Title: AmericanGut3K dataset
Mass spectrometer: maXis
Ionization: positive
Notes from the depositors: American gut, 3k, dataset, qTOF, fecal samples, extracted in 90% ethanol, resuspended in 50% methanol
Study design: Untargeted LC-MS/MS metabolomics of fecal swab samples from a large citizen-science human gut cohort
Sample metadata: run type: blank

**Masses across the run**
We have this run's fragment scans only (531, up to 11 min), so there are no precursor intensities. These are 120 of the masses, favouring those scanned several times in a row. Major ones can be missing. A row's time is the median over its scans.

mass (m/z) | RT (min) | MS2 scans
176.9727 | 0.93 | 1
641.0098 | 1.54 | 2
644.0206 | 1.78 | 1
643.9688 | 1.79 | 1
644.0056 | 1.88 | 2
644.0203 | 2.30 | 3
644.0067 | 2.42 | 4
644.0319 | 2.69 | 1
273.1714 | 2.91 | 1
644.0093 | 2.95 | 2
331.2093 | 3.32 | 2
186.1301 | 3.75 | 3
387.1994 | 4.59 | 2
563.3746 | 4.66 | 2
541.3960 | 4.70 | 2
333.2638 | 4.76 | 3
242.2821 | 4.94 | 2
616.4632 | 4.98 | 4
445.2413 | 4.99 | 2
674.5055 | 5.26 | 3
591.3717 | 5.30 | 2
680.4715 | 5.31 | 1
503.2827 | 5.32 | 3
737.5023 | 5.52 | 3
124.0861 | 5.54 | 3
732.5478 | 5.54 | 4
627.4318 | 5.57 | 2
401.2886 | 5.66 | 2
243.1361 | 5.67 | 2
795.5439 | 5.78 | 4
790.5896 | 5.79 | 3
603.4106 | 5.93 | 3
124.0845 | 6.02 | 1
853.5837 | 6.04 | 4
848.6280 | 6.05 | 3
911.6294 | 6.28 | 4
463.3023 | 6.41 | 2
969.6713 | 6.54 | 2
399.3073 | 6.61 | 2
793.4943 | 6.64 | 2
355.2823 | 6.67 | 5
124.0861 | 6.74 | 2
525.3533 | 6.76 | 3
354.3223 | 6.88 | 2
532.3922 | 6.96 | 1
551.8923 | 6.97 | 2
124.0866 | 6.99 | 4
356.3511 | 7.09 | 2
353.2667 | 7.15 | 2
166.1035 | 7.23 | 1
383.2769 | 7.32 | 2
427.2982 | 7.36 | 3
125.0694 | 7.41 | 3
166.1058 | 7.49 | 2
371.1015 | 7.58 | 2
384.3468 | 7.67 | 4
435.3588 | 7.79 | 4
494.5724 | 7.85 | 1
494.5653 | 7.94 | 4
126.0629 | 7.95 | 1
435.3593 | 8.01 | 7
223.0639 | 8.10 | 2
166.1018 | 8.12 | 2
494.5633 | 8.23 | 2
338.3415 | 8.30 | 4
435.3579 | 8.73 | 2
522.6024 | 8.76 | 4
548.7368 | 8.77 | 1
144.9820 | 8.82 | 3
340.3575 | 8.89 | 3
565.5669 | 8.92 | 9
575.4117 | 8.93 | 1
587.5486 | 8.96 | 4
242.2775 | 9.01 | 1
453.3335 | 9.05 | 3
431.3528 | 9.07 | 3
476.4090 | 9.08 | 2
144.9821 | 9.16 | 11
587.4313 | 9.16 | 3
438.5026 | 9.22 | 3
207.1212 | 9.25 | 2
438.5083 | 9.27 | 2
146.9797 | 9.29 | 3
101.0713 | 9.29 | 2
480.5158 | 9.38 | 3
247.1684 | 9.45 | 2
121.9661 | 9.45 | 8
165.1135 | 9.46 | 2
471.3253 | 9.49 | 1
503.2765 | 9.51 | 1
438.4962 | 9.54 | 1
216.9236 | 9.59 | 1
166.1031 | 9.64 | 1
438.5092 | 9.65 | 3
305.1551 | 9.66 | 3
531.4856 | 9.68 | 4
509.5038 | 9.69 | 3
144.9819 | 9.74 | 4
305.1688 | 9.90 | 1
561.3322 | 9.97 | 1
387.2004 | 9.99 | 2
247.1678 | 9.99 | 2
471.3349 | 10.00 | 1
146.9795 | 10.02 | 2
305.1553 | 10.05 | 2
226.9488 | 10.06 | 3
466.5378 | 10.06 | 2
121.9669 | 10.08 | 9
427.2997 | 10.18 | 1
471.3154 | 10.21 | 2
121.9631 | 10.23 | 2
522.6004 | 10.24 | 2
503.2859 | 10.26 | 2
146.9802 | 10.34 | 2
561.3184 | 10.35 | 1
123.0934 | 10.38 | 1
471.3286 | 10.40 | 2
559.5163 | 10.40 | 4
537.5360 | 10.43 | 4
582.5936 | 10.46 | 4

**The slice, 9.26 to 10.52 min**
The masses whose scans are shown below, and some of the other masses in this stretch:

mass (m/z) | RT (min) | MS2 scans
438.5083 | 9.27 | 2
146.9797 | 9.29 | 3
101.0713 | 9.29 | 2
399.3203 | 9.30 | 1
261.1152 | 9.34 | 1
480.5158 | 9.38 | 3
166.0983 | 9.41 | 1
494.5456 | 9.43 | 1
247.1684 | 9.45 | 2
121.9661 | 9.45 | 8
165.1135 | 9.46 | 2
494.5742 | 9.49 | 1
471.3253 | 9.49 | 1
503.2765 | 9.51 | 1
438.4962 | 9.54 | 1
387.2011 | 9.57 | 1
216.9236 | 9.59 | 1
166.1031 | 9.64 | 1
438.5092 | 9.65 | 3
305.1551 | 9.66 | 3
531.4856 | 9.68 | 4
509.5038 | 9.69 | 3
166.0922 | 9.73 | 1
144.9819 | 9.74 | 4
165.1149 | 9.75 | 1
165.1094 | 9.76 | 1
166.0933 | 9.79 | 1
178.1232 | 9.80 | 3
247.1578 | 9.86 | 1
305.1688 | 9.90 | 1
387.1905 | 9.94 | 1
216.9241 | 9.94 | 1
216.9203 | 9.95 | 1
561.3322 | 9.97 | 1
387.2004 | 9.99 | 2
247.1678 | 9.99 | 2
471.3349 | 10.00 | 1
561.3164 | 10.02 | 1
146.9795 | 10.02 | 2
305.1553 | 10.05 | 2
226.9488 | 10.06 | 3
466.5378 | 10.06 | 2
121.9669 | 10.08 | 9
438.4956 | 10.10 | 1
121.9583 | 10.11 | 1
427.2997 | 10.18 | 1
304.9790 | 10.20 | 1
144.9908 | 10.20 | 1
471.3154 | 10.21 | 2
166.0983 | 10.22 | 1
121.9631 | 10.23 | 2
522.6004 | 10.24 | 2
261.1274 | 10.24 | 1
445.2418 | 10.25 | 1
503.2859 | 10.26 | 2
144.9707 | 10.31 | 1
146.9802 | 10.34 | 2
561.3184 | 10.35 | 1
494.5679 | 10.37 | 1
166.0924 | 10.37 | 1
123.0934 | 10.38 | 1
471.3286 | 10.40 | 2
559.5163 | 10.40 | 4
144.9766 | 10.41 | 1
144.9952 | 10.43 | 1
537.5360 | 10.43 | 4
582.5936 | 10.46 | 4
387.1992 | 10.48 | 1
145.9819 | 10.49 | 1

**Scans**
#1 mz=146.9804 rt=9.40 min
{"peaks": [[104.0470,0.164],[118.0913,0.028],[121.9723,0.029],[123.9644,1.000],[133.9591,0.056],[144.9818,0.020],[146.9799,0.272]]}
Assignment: Likely inorganic or metal-containing ion.

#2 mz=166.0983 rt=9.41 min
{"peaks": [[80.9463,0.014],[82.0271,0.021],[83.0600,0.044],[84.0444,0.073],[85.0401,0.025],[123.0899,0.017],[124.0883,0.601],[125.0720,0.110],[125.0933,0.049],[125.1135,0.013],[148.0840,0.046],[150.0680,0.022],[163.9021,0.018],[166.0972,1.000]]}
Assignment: Ion formula probably C8H12N3O+. This scan alone may not settle the call.

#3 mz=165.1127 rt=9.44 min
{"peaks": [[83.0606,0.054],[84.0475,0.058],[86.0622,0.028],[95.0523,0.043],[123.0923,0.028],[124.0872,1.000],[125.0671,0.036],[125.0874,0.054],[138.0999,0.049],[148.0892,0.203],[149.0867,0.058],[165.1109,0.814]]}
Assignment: Tentative formulas, best first: C8H13N4+ 0.88. If C8H13N4+: assigned ions: 124.0872 C6H10N3+, 83.0606 C4H7N2+.

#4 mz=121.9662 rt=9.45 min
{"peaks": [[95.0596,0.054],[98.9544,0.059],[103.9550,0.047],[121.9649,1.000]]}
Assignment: Likely inorganic or metal-containing ion. This scan alone may not settle the call.

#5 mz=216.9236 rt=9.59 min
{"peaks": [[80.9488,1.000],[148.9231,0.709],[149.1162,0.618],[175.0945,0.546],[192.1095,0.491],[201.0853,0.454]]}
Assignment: Probably not a sample metabolite as such: salt cluster ion, C2H2O4ClNa4+. This scan alone may not settle the call.

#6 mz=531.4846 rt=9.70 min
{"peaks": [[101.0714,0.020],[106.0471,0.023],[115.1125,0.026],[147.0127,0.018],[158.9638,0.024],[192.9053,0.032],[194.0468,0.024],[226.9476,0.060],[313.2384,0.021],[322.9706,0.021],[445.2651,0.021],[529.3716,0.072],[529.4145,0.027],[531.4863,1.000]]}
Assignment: Ion formula probably C32H64N2NaO2+. Another ion of the same compound would help confirm this.

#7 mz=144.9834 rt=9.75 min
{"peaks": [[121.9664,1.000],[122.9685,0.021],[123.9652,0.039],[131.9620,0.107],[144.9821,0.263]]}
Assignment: Ion formula probably C5H2N2NaS+. This scan alone may not settle the call. Some main peaks are unassigned, so the spectrum may be mixed.

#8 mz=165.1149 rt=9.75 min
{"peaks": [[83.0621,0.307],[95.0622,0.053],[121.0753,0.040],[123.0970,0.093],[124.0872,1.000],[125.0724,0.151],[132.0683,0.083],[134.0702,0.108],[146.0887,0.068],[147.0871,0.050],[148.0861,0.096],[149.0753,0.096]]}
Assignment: Unknown.

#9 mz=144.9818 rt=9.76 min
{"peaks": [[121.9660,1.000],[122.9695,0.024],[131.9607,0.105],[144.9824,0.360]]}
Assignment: Likely inorganic or metal-containing ion.

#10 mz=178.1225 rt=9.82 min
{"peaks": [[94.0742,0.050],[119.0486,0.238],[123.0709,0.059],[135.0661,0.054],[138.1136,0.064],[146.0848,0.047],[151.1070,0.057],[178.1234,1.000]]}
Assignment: Ion formula probably C11H16NO+.

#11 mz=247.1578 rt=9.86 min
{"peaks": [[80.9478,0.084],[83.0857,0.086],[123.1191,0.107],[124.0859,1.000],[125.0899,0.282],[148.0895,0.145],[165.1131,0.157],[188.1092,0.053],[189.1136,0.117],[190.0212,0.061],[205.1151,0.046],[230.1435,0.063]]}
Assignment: Small ions: 83.0857 C6H11+.

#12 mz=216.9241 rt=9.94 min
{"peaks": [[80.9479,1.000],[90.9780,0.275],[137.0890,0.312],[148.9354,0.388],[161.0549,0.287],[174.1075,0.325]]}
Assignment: Probably not a sample metabolite as such: salt cluster ion, C2O2ClF3Na3+.

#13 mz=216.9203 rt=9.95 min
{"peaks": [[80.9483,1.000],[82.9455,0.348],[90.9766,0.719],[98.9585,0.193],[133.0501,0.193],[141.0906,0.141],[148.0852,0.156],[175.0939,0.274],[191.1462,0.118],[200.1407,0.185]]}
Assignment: Likely inorganic or metal-containing ion. This scan alone may not settle the call.

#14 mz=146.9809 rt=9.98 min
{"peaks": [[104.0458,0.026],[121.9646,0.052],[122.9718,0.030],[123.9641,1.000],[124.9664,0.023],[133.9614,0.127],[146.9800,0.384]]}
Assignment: Likely inorganic or metal-containing ion.

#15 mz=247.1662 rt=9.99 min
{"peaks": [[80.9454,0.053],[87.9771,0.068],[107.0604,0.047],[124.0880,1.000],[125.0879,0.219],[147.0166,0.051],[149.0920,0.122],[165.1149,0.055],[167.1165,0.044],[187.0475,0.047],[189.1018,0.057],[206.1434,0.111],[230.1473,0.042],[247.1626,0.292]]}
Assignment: The ion is C12H19N6+. This scan alone may not settle the call.

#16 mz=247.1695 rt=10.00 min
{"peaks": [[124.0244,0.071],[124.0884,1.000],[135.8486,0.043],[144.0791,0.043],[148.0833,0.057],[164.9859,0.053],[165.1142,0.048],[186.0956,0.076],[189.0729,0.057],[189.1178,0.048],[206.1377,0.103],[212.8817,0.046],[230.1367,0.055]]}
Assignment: Ion formula probably C16H23O2+. This scan alone may not settle the call.

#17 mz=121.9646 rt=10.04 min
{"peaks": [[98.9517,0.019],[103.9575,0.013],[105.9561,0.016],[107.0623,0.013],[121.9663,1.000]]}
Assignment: Likely inorganic or metal-containing ion.

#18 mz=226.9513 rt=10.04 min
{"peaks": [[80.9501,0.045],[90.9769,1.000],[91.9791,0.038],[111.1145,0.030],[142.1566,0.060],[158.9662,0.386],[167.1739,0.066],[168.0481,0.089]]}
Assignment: Likely salt cluster ion.

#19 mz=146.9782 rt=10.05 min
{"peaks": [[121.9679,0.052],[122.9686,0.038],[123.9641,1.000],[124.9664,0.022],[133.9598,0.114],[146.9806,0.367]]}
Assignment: Likely inorganic or metal-containing ion.

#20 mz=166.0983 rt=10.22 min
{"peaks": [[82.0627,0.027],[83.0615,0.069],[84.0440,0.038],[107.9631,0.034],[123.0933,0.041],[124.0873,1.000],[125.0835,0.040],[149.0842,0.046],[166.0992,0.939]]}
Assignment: Tentative formulas, best first: C8H12N3O+ 0.08. Losses from the precursor: C2H2O to 124.0873.

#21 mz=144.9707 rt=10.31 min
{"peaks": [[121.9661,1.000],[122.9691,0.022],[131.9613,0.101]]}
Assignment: Likely inorganic or metal-containing ion.

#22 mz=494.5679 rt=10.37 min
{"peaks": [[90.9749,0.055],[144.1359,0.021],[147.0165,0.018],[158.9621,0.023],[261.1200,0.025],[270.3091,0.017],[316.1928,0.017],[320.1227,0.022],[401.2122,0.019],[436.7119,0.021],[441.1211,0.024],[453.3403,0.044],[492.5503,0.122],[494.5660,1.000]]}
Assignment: Ion formula probably C34H72N+. This scan alone may not settle the call.

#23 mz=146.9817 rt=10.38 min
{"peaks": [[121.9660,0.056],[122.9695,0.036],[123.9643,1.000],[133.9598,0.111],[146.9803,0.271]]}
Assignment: Likely inorganic or metal-containing ion.

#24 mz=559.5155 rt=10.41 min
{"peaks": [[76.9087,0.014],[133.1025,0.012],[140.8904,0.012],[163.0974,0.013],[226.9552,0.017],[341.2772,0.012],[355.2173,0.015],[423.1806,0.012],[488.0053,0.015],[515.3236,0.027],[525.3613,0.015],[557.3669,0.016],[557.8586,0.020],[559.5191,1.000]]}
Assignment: Ion formula probably C34H68N2NaO2+. Another ion of the same compound would help confirm this.

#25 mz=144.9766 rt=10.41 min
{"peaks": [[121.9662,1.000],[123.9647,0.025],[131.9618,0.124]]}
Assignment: Likely inorganic or metal-containing ion.

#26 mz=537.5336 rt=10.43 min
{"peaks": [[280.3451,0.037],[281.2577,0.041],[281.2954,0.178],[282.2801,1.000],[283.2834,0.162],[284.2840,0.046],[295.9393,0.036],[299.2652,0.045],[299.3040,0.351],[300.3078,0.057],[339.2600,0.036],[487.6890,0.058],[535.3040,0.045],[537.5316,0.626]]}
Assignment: C34H69N2O2+; most likely C34H68N2O2 as [M+H]+. No structure assigned. This scan alone may not settle the call.
Peak formulas, by exact mass: 537.5316: C34H69N2O2+ precursor; 299.3040: C18H39N2O+; 282.2801: C18H36NO+; 281.2954: C18H37N2+; 281.2577: C17H33N2O+
Candidates for C34H68N2O2 [M+H]+, with the chance of each: N-[2-(hexadecanoylamino)ethyl]hexadecanamide, CCCCCCCCCCCCCCCC(=O)NCCNC(=O)CCCCCCCCCCCCCCC (45%); other (55%)

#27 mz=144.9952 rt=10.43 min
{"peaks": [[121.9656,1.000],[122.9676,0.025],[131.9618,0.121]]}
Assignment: Likely inorganic or metal-containing ion.

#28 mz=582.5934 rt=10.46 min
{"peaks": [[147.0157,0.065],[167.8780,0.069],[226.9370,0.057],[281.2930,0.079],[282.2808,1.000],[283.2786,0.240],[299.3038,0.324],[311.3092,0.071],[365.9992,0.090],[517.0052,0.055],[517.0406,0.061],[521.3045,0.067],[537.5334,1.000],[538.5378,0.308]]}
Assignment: Ion formula probably C36H76N3O2+. This scan alone may not settle the call.

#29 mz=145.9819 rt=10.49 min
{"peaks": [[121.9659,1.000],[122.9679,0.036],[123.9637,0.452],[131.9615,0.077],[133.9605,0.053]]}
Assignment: Likely inorganic or metal-containing ion.

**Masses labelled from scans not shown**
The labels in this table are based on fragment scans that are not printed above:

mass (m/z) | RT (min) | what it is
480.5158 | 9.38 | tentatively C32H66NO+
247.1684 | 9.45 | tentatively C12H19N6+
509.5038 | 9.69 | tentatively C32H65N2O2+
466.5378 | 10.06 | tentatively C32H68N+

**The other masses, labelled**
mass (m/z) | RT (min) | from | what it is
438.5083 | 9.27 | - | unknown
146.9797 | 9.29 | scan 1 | probably an inorganic or metal-containing ion
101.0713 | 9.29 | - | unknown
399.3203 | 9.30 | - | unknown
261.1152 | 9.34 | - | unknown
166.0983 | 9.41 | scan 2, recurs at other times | tentatively C8H12N3O+ (perhaps background, or a peak's tail)
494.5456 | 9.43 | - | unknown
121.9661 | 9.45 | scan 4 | probably an inorganic or metal-containing ion
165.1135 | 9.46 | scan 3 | unknown
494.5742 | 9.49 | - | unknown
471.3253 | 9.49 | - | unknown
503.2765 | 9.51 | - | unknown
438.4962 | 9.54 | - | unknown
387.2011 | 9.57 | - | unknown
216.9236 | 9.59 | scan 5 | probably a salt cluster ion
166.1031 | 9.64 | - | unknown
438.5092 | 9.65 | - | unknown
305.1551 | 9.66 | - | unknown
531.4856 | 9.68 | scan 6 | tentatively C32H64N2NaO2+
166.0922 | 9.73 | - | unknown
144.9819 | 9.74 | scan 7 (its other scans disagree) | tentatively C5H2N2NaS+ (the spectrum may be mixed)
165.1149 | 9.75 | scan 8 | unknown
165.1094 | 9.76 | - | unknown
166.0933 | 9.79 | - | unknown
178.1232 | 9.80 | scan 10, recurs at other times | tentatively C11H16NO+ (perhaps background, or a peak's tail)
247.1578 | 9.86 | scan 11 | unknown
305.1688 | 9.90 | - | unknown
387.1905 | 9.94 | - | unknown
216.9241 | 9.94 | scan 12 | probably a salt cluster ion
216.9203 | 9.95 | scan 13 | probably an inorganic or metal-containing ion
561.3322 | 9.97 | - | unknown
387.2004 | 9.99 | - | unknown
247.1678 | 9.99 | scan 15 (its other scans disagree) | probably C12H19N6+
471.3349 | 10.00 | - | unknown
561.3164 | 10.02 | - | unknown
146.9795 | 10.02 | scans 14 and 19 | probably an inorganic or metal-containing ion
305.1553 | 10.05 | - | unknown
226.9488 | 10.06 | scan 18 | probably a salt cluster ion
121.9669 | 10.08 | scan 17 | probably an inorganic or metal-containing ion
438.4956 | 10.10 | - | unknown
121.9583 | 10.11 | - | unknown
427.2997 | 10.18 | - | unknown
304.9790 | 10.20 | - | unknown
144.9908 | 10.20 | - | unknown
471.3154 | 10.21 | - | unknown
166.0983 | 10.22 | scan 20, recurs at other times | unknown (perhaps background, or a peak's tail)
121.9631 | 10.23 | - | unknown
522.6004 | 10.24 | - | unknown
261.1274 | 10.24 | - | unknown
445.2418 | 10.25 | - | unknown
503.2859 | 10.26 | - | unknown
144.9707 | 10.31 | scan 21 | probably an inorganic or metal-containing ion
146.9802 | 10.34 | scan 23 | probably an inorganic or metal-containing ion
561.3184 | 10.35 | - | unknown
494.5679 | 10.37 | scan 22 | tentatively C34H72N+
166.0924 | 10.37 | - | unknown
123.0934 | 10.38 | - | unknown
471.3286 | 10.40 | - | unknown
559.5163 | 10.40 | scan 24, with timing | probably [M+Na]+ of the molecule that gives 537.5360 (C34H68N2O2)
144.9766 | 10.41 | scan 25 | probably an inorganic or metal-containing ion
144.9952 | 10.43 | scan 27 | probably an inorganic or metal-containing ion
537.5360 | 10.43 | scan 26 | probably C34H68N2O2 [M+H]+
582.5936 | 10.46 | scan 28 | tentatively C36H76N3O2+
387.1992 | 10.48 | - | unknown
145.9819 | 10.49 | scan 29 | probably an inorganic or metal-containing ion

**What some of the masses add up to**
- At 10.43 min, 2 masses probably come from one molecule, C34H68N2O2: 537.5360 [M+H]+ and 559.5163 [M+Na]+.